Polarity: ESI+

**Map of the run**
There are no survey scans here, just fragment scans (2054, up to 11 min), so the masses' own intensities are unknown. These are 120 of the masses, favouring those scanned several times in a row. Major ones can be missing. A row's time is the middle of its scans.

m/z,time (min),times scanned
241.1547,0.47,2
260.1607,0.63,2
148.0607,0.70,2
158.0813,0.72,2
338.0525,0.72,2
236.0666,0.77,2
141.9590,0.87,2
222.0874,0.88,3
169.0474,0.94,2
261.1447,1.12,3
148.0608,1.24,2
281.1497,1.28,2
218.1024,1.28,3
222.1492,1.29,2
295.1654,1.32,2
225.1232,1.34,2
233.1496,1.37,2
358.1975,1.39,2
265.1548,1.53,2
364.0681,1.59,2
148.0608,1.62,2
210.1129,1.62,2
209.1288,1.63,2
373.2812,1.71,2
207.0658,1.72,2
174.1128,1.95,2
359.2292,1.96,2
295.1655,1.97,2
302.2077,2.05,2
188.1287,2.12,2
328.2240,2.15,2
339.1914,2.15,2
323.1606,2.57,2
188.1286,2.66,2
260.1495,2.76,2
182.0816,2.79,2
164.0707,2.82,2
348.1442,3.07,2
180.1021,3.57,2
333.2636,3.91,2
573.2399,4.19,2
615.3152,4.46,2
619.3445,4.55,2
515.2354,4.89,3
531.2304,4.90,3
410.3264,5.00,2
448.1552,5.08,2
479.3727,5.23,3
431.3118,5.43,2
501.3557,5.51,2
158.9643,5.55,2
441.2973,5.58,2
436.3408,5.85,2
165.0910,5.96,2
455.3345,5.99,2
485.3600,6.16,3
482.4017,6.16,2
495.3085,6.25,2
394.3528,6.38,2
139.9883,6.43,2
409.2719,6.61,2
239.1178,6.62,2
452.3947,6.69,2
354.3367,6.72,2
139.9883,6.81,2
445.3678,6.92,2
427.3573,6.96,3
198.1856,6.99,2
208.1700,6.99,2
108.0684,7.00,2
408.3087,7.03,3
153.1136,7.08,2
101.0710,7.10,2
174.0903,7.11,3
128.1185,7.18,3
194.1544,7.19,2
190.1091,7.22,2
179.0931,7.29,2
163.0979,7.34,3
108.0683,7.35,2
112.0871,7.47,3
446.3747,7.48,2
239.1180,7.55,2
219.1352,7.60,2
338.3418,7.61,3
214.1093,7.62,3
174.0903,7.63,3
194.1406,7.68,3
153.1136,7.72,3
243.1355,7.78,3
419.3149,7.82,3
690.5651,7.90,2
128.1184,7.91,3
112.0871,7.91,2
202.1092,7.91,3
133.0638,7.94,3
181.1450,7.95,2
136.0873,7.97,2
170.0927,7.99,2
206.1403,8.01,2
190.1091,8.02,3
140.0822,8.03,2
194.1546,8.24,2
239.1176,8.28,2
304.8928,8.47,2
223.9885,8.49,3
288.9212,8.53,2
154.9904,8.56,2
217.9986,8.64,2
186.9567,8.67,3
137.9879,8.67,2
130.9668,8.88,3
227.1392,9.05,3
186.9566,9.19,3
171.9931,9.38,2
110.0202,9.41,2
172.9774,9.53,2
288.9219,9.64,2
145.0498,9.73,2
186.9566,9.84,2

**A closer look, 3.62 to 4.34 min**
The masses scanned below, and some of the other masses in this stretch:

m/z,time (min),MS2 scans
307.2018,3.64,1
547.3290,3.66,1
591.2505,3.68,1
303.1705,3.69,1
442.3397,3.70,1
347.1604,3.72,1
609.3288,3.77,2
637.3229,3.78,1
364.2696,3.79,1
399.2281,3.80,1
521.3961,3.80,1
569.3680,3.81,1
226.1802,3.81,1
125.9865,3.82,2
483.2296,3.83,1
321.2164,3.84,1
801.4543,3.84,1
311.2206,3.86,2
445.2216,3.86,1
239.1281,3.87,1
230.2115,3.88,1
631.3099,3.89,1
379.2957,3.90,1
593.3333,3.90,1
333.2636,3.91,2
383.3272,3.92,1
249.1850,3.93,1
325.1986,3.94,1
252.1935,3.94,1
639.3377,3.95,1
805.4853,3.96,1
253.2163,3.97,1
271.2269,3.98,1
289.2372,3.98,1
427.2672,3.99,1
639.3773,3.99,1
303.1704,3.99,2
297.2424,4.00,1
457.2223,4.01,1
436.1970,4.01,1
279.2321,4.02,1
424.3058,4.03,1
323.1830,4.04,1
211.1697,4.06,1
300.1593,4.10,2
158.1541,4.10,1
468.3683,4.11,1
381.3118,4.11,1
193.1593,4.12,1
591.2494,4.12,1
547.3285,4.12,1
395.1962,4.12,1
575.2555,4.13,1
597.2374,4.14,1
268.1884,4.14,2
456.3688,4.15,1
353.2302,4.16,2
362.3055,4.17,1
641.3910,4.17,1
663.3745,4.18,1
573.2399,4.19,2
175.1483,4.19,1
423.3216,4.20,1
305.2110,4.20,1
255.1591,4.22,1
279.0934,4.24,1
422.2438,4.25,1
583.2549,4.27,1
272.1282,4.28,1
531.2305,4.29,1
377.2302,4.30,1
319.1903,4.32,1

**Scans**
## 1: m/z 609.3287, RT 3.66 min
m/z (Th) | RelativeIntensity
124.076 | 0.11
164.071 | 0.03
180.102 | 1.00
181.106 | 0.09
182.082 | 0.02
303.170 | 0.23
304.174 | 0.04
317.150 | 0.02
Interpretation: Best ion formula, uncertain: C33H45N4O7+. Likely class: Tetrapyrroles and derivatives.
Peaks: 303.170: C17H23N2O3+; 180.102: C10H14NO2+; 124.076: C7H10NO+

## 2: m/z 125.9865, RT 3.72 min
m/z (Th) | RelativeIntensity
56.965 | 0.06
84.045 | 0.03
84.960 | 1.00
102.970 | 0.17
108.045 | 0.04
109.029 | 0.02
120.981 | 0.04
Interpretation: Likely calcium adduct ion: CaC3H4NO2+.

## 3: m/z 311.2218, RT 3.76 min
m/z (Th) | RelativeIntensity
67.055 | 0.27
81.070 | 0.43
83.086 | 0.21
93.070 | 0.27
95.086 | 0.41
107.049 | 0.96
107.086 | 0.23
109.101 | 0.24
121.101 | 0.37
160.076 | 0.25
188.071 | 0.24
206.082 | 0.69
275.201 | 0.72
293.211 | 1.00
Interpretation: The ion is C18H31O4+.
Peaks: 293.211: C18H29O3+ (H2O lost); 275.201: C18H27O2+ (2 H2O lost); 121.101: C9H13+ (C9H18O4 lost); 109.101: C8H13+; 107.086: C8H11+; 107.049: C7H7O+; 95.086: C7H11+; 93.070: C7H9+; 83.086: C6H11+; 81.070: C6H9+; 67.055: C5H7+

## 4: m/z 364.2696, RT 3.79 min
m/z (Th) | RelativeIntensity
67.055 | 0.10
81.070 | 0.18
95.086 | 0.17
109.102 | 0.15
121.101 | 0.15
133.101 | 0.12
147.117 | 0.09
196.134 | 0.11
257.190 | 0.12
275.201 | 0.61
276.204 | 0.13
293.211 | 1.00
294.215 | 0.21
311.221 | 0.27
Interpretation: Ion C18H38NO6+, likely [M+NH4]+ of C18H34O6; structure open. Likely class: Fatty Acyls.
Candidates for C18H34O6 [M+NH4]+, with the chance of each: 0.46 Phloionic acid, O=C(O)CCCCCCCC(O)C(O)CCCCCCCC(=O)O; 0.54 something else
Peaks: 311.221: C18H31O4+ (2 H2O + NH3 lost); 293.211: C18H29O3+; 275.201: C18H27O2+; 196.134: C11H18NO2+; 147.117: C11H15+; 133.101: C10H13+; 121.101: C9H13+; 109.102: C8H13+; 95.086: C7H11+; 81.070: C6H9+; 67.055: C5H7+

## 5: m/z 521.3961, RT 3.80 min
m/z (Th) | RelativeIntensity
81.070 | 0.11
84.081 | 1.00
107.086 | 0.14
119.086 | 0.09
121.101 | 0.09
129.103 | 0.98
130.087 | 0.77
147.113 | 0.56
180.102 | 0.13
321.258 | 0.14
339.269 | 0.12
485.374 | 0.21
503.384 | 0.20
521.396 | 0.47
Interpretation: Ion C30H53N2O5+, likely [M+H]+ of C30H52N2O5; structure open. Likely class: Steroids and steroid derivatives.
Peaks: 521.396: precursor; 503.384: C30H51N2O4+ (H2O lost); 485.374: C30H49N2O3+ (2 H2O lost); 180.102: C10H14NO2+; 147.113: C6H15N2O2+; 130.087: C6H12NO2+; 129.103: C6H13N2O+; 121.101: C9H13+; 119.086: C9H11+; 107.086: C8H11+; 84.081: C5H10N+; 81.070: C6H9+

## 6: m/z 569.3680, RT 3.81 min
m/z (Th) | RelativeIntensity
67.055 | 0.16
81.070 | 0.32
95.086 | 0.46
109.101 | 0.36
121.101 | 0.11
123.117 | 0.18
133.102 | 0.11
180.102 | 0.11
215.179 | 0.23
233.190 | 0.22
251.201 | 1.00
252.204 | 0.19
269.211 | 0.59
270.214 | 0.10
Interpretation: Ion C31H53O9+, likely [M+H]+ of C31H52O9; structure open.
Peaks: 269.211: C16H29O3+; 251.201: C16H27O2+; 233.190: C16H25O+; 215.179: C16H23+; 133.102: C10H13+; 123.117: C9H15+; 121.101: C9H13+; 109.101: C8H13+; 95.086: C7H11+; 81.070: C6H9+; 67.055: C5H7+

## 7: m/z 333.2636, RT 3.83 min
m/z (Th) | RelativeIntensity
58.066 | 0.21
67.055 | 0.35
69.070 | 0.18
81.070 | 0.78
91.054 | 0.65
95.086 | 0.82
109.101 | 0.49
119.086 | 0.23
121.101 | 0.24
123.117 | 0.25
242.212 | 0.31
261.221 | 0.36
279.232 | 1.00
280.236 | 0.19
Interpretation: Ion C18H37O5+, likely [M+H]+ of C18H36O5; structure open. Likely class: Fatty Acyls.
Candidates for C18H36O5 [M+H]+, with the chance of each: 0.05 CCCCCC(O)C(O)CC(O)CCCCCCCCC(=O)O (in silico); 0.04 9,10,13-trihydroxystearic acid, CCCCCC(O)CCC(O)C(O)CCCCCCCC(=O)O; 0.03 9,12,13-trihydroxyoctadecanoic acid, CCCCCC(O)C(O)CCC(O)CCCCCCCC(=O)O (in silico); 0.88 something else
Peaks: 279.232: C18H31O2+ (3 H2O lost); 261.221: C18H29O+; 123.117: C9H15+; 121.101: C9H13+; 119.086: C9H11+; 109.101: C8H13+; 95.086: C7H11+; 91.054: C7H7+; 81.070: C6H9+; 69.070: C5H9+; 67.055: C5H7+

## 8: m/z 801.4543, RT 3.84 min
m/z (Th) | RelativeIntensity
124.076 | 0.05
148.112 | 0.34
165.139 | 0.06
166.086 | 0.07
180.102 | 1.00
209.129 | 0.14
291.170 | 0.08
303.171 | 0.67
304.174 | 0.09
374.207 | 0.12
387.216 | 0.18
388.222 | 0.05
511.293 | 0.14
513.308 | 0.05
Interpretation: By mass alone: 165.139 C10H17N2+, 148.112 C10H14N+, 124.076 C7H10NO+.

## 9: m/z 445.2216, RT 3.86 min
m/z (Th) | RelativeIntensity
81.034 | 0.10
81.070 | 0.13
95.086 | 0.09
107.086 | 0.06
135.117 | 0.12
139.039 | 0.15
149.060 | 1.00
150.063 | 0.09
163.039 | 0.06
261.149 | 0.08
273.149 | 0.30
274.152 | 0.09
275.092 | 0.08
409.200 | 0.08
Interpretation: Best ion formula, uncertain: C25H33O7+.
Peaks: 409.200: C25H29O5+ (2 H2O lost); 275.092: C15H15O5+ (C10H18O2 lost); 273.149: C17H21O3+ (C8H12O4 lost); 261.149: C16H21O3+ (C9H12O4 lost); 163.039: C9H7O3+; 149.060: C9H9O2+; 139.039: C7H7O3+; 135.117: C10H15+; 107.086: C8H11+; 95.086: C7H11+; 81.070: C6H9+; 81.034: C5H5O+

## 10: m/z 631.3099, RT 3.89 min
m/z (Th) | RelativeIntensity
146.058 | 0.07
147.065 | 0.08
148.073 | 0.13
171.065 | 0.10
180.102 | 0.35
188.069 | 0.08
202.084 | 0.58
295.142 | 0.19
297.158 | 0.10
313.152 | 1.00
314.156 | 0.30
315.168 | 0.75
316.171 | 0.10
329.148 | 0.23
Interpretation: Best ion formula, uncertain: C33H44N4NaO7+.
Peaks: 329.148: C16H22N2NaO4+; 315.168: C16H24N2NaO3+; 313.152: C16H22N2NaO3+; 297.158: C16H22N2NaO2+; 295.142: C16H20N2NaO2+; 202.084: C10H13NNaO2+; 188.069: C9H11NNaO2+; 180.102: C10H14NO2+; 148.073: C7H11NNaO+; 147.065: C6H11O4+; 146.058: C7H9NNaO+

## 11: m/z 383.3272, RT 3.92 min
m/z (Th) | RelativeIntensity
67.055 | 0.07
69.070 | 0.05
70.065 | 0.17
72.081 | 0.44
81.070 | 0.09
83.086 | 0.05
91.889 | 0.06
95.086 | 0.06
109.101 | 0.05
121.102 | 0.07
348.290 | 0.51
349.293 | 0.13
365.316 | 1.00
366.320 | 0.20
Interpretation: Ion C22H43N2O3+, likely [M+H]+ of C22H42N2O3; structure open.
Peaks: 365.316: C22H41N2O2+ (H2O lost); 348.290: C22H38NO2+ (H2O + NH3 lost); 121.102: C9H13+; 109.101: C8H13+; 95.086: C7H11+; 83.086: C6H11+; 81.070: C6H9+; 72.081: C4H10N+; 70.065: C4H8N+; 69.070: C5H9+; 67.055: C5H7+

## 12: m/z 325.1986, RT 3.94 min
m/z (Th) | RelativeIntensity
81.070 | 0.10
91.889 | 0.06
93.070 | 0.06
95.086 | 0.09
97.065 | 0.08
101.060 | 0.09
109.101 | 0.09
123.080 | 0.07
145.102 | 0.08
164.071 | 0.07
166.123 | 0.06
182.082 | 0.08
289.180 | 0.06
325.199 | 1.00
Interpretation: Ion C16H30NaO5+, likely [M+Na]+ of C16H30O5; structure open. Another ion of the same compound would help confirm this.
Peaks: 325.199: precursor; 145.102: C11H13+; 123.080: C8H11O+; 109.101: C8H13+; 101.060: C5H9O2+; 97.065: C6H9O+; 95.086: C7H11+; 93.070: C7H9+; 81.070: C6H9+

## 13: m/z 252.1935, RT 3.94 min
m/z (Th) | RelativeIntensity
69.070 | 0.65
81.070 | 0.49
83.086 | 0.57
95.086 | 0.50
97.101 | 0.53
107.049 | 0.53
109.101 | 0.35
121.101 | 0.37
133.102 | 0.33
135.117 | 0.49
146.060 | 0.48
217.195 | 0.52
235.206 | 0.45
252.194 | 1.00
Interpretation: The ion is C13H27NNaO2+. Likely class: Fatty Acyls. Another ion of the same compound would help confirm this.
Peaks: 252.194: precursor; 135.117: C10H15+; 133.102: C10H13+; 121.101: C9H13+; 109.101: C8H13+; 97.101: C7H13+ (C6H14NNaO2 lost); 95.086: C7H11+; 83.086: C6H11+ (C7H16NNaO2 lost); 81.070: C6H9+; 69.070: C5H9+ (C8H18NNaO2 lost)

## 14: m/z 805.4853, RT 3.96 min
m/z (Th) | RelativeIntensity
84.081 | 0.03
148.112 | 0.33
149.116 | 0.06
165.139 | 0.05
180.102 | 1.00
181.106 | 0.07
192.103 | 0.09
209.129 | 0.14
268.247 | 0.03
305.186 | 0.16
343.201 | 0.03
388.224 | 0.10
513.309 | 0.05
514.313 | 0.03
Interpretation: By mass alone: 165.139 C10H17N2+, 148.112 C10H14N+.

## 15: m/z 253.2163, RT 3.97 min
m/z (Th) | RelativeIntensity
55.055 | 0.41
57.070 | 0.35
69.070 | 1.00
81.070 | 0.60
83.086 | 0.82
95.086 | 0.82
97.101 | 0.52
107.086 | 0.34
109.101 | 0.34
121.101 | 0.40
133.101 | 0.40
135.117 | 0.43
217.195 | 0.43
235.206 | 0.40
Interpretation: The ion is C16H29O2+. Likely class: Fatty Acyls.
Peaks: 235.206: C16H27O+ (H2O lost); 217.195: C16H25+ (2 H2O lost); 135.117: C10H15+ (C6H14O2 lost); 133.101: C10H13+; 121.101: C9H13+ (C7H16O2 lost); 109.101: C8H13+ (C8H16O2 lost); 107.086: C8H11+ (C8H18O2 lost); 97.101: C7H13+ (C9H16O2 lost); 95.086: C7H11+ (C9H18O2 lost); 83.086: C6H11+ (C10H18O2 lost); 81.070: C6H9+ (C10H20O2 lost); 69.070: C5H9+ (C11H20O2 lost); 57.070: C4H9+ (C12H20O2 lost); 55.055: C4H7+ (C12H22O2 lost)

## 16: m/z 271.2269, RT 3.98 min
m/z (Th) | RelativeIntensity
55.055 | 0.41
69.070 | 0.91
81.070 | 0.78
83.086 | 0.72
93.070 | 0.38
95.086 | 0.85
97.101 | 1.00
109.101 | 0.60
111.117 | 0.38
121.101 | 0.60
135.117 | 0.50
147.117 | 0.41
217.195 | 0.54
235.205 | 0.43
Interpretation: Losses from the precursor: 2 H2O to 235.205, 3 H2O to 217.195. By mass alone: 111.117 C8H15+, 109.101 C8H13+, 97.101 C7H13+, 95.086 C7H11+, 83.086 C6H11+, 81.070 C6H9+, 69.070 C5H9+, 55.055 C4H7+.

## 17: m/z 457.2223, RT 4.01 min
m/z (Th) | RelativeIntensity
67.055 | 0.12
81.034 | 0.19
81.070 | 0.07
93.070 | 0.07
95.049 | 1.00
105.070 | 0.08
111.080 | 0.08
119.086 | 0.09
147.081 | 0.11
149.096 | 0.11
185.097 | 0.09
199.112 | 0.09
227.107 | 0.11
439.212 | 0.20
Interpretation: The ion is C26H33O7+.
Peaks: 439.212: C26H31O6+ (H2O lost); 227.107: C15H15O2+; 199.112: C14H15O+; 185.097: C13H13O+; 149.096: C10H13O+; 147.081: C10H11O+; 119.086: C9H11+; 111.080: C7H11O+; 105.070: C8H9+; 95.049: C6H7O+; 93.070: C7H9+; 81.070: C6H9+; 81.034: C5H5O+; 67.055: C5H7+

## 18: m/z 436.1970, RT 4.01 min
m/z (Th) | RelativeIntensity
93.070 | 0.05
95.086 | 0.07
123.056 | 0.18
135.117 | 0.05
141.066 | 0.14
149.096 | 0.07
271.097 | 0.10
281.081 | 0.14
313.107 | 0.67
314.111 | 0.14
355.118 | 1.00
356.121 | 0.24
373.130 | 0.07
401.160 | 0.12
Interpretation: Ion C22H30NO8+, likely [M+NH4]+ of C22H26O8; structure open. Much of the strong signal is not assigned to this ion.

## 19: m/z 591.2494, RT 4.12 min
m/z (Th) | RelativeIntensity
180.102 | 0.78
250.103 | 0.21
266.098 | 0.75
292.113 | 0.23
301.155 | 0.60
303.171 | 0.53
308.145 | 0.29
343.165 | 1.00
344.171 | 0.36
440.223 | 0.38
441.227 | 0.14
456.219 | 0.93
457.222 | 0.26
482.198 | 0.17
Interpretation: [M+H]+ of C33H35FN2O7; a weak lead is CC(C)c1c(C(=O)Nc2ccc(O)cc2O)c(-c2ccccc2)c(-c2ccc(F)cc2)n1CCC(O)CC(O)CC(=O)O or something close to it.
Peaks: 343.165: C19H23N2O4+; 303.171: C17H23N2O3+; 301.155: C17H21N2O3+; 250.103: C17H13FN+; 180.102: C10H14NO2+

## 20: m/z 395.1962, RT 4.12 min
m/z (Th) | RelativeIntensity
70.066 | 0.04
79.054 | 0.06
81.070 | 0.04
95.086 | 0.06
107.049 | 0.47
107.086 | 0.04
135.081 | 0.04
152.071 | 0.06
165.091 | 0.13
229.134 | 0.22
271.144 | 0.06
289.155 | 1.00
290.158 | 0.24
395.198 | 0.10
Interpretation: Ion C23H27N2O4+, likely [M+H]+ of C23H26N2O4; structure open.
Peaks: 395.198: precursor; 289.155: C16H21N2O3+ (C7H6O lost); 271.144: C16H19N2O2+ (C7H8O2 lost); 229.134: C14H17N2O+ (C9H10O3 lost); 165.091: C10H13O2+; 152.071: C8H10NO2+; 107.049: C7H7O+; 95.086: C7H11+; 79.054: C6H7+; 70.066: C4H8N+

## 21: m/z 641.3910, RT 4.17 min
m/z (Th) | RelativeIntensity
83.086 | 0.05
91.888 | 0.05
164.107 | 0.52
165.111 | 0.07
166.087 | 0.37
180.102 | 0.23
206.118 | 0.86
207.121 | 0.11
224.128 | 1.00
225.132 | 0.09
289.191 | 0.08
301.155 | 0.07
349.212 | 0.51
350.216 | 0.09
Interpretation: Ion C35H53N4O7+, likely [M+H]+ of C35H52N4O7; structure open. Likely class: Tetrapyrroles and derivatives.
Peaks: 349.212: C19H29N2O4+; 301.155: C17H21N2O3+; 289.191: C17H25N2O2+; 224.128: C12H18NO3+; 206.118: C12H16NO2+; 180.102: C10H14NO2+; 166.087: C9H12NO2+; 164.107: C10H14NO+; 83.086: C6H11+

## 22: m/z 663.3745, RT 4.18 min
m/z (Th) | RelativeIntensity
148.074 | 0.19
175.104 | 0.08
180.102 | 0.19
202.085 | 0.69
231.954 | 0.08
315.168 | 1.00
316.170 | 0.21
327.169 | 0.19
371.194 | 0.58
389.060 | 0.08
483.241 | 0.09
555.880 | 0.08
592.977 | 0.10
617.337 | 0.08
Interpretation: Comes out with scan 21, and the two masses fit one molecule, C35H52N4O7, as [M+H]+ there and [M+Na]+ here. The ion is then C35H52N4NaO7+.
Peaks: 327.169: C17H24N2NaO3+; 202.085: C10H13NNaO2+; 180.102: C10H14NO2+; 148.074: C7H11NNaO+

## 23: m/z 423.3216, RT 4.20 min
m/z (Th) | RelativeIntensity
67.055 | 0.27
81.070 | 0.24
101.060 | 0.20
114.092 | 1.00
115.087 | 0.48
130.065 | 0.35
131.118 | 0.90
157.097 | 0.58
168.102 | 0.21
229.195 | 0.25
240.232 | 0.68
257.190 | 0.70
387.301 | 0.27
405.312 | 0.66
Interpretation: Ion C24H43N2O4+, likely [M+H]+ of C24H42N2O4; structure open.
Peaks: 405.312: C24H41N2O3+ (H2O lost); 387.301: C24H39N2O2+ (2 H2O lost); 240.232: C15H30NO+ (C9H13NO3 lost); 229.195: C17H25+ (C7H18N2O4 lost); 168.102: C9H14NO2+; 157.097: C7H13N2O2+; 131.118: C6H15N2O+; 130.065: C9H8N+; 115.087: C5H11N2O+; 114.092: C6H12NO+; 101.060: C5H9O2+; 81.070: C6H9+; 67.055: C5H7+

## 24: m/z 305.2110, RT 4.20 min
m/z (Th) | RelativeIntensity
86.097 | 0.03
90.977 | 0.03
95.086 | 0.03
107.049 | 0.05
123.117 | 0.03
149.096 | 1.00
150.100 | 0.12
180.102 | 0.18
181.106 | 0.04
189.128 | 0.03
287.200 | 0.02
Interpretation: Level 3: related to the [M+H]+ ion of 5'-Carboxy-alpha-chromanol, Cc1c(C)c2c(c(C)c1O)CCC(C)(CCCC(C)C(=O)O)O2, with -O (-15.9949 Da). Formula C19H28O3, [M+H]+. Most simply one oxygen fewer (a deoxy form), position undetermined. Treat the relationship as a lead only.
Peaks: 287.200: C19H27O2+ (H2O lost); 149.096: C10H13O+ (C9H16O2 lost); 123.117: C9H15+ (C10H14O3 lost); 95.086: C7H11+

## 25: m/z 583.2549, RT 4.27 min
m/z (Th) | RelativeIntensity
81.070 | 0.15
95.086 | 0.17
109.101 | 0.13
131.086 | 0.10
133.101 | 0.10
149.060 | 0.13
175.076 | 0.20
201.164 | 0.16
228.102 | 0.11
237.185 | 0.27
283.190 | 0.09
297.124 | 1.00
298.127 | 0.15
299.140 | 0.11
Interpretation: Best ion formula, uncertain: C33H35N4O6+.
Peaks: 299.140: C17H19N2O3+; 297.124: C17H17N2O3+; 237.185: C15H25O2+; 228.102: C14H14NO2+; 201.164: C15H21+; 175.076: C11H11O2+; 149.060: C9H9O2+; 133.101: C10H13+; 131.086: C10H11+; 109.101: C8H13+; 95.086: C7H11+; 81.070: C6H9+

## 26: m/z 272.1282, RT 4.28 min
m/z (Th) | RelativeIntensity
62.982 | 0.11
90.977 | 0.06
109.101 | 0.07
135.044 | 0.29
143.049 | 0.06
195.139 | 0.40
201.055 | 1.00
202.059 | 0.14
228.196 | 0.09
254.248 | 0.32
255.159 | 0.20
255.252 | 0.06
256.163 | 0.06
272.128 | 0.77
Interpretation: The ion is C16H18NO3+. Likely class: Benzodioxoles.
Peaks: 272.128: precursor; 201.055: C12H9O3+ (C4H9N lost); 143.049: C10H7O+ (C6H11NO2 lost); 135.044: C8H7O2+ (C8H11NO lost); 109.101: C8H13+ (C8H5NO3 lost)

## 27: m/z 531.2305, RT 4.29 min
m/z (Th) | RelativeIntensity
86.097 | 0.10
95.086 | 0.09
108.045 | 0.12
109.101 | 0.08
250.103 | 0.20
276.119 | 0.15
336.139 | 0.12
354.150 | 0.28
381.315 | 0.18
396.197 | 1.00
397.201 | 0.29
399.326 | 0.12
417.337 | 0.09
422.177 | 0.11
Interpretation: Best ion formula, uncertain: C31H32FN2O5+.
Peaks: 276.119: C19H15FN+; 250.103: C17H13FN+; 109.101: C8H13+; 108.045: C6H6NO+; 95.086: C7H11+; 86.097: C5H12N+

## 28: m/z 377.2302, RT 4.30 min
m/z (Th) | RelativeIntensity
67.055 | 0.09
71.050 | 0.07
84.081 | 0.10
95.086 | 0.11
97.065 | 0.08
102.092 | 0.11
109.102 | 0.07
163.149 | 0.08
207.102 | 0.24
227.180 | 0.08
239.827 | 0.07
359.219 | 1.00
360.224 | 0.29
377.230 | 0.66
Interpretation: Losses from the precursor: H2O to 359.219. By mass alone: 163.149 C12H19+, 109.102 C8H13+, 102.092 C5H12NO+, 97.065 C6H9O+, 95.086 C7H11+, 84.081 C5H10N+, 71.050 C4H7O+, 67.055 C5H7+.

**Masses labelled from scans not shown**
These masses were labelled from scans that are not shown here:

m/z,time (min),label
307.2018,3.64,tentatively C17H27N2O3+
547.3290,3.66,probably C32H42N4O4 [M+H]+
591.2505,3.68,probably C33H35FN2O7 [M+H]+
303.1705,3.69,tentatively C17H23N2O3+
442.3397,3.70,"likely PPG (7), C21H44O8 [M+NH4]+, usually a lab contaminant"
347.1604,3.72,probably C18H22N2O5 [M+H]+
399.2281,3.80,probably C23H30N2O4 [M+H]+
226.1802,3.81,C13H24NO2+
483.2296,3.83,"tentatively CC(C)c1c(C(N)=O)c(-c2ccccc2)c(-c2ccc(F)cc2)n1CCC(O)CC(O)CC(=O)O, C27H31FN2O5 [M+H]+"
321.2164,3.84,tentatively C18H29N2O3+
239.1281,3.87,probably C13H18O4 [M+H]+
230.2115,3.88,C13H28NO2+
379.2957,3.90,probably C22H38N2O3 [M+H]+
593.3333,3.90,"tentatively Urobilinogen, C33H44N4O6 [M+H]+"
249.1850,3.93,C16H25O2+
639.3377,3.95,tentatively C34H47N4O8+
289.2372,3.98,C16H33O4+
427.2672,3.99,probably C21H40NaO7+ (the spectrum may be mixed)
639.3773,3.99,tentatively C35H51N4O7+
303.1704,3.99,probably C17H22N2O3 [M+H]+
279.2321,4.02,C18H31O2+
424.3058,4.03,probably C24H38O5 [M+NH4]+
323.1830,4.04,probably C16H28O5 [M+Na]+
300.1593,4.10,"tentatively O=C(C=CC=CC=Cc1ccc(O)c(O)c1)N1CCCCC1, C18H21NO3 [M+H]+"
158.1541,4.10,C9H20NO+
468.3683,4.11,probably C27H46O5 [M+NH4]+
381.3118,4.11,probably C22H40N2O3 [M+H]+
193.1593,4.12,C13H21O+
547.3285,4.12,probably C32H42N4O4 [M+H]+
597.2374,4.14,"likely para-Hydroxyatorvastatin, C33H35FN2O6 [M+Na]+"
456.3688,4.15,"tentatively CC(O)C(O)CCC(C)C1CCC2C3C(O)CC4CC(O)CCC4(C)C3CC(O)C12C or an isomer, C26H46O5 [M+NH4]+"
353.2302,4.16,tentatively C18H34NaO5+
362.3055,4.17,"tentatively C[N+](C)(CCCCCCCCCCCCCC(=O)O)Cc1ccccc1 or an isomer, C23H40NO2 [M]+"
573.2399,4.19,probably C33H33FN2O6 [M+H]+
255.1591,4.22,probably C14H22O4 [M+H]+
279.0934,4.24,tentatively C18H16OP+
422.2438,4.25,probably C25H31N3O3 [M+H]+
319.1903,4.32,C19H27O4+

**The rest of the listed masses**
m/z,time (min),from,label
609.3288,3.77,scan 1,tentatively C33H45N4O7+
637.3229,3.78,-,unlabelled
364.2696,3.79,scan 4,probably C18H34O6 [M+NH4]+
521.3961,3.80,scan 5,probably C30H52N2O5 [M+H]+
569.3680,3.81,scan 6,probably C31H52O9 [M+H]+
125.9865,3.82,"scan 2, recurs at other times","probably a calcium adduct ion (perhaps background, or a peak's tail)"
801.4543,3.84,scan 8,unlabelled
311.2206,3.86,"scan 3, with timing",probably [M+H-2H2O]+ of the molecule that gives 364.2696 (C18H34O6)
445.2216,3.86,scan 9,tentatively C25H33O7+
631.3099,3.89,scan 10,tentatively C33H44N4NaO7+
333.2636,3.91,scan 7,probably C18H36O5 [M+H]+
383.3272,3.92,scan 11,probably C22H42N2O3 [M+H]+
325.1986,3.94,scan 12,probably C16H30O5 [M+Na]+
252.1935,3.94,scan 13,probably C13H27NNaO2+
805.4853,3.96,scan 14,unlabelled
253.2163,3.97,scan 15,C16H29O2+
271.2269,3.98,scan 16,unlabelled
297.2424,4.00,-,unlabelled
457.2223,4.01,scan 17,C26H33O7+
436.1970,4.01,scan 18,probably C22H26O8 [M+NH4]+ (the spectrum may be mixed)
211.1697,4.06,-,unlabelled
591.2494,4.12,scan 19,"tentatively CC(C)c1c(C(=O)Nc2ccc(O)cc2O)c(-c2ccccc2)c(-c2ccc(F)cc2)n1CCC(O)CC(O)CC(=O)O or an isomer, C33H35FN2O7 [M+H]+"
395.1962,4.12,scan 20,probably C23H26N2O4 [M+H]+
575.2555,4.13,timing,probably [M+H]+ of the molecule that gives 597.2374 (likely para-Hydroxyatorvastatin)
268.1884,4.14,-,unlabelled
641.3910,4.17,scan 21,probably C35H52N4O7 [M+H]+
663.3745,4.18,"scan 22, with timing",probably [M+Na]+ of the molecule that gives 641.3910 (C35H52N4O7)
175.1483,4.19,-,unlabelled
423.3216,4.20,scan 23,probably C24H42N2O4 [M+H]+
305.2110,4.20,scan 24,probably C19H28O3 [M+H]+
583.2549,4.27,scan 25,tentatively C33H35N4O6+
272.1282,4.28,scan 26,C16H18NO3+
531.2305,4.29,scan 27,tentatively C31H32FN2O5+
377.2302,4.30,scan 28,unlabelled

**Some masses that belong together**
- At 3.79 min, 2 masses probably come from one molecule, C18H34O6: 364.2696 [M+NH4]+ and 311.2206 [M+H-2H2O]+.
- At 4.14 min, 2 masses probably come from one molecule, likely para-Hydroxyatorvastatin (C33H35FN2O6): 597.2374 [M+Na]+ and 575.2555 [M+H]+.
- At 4.17 min, 2 masses probably come from one molecule, C35H52N4O7: 641.3910 [M+H]+ and 663.3745 [M+Na]+.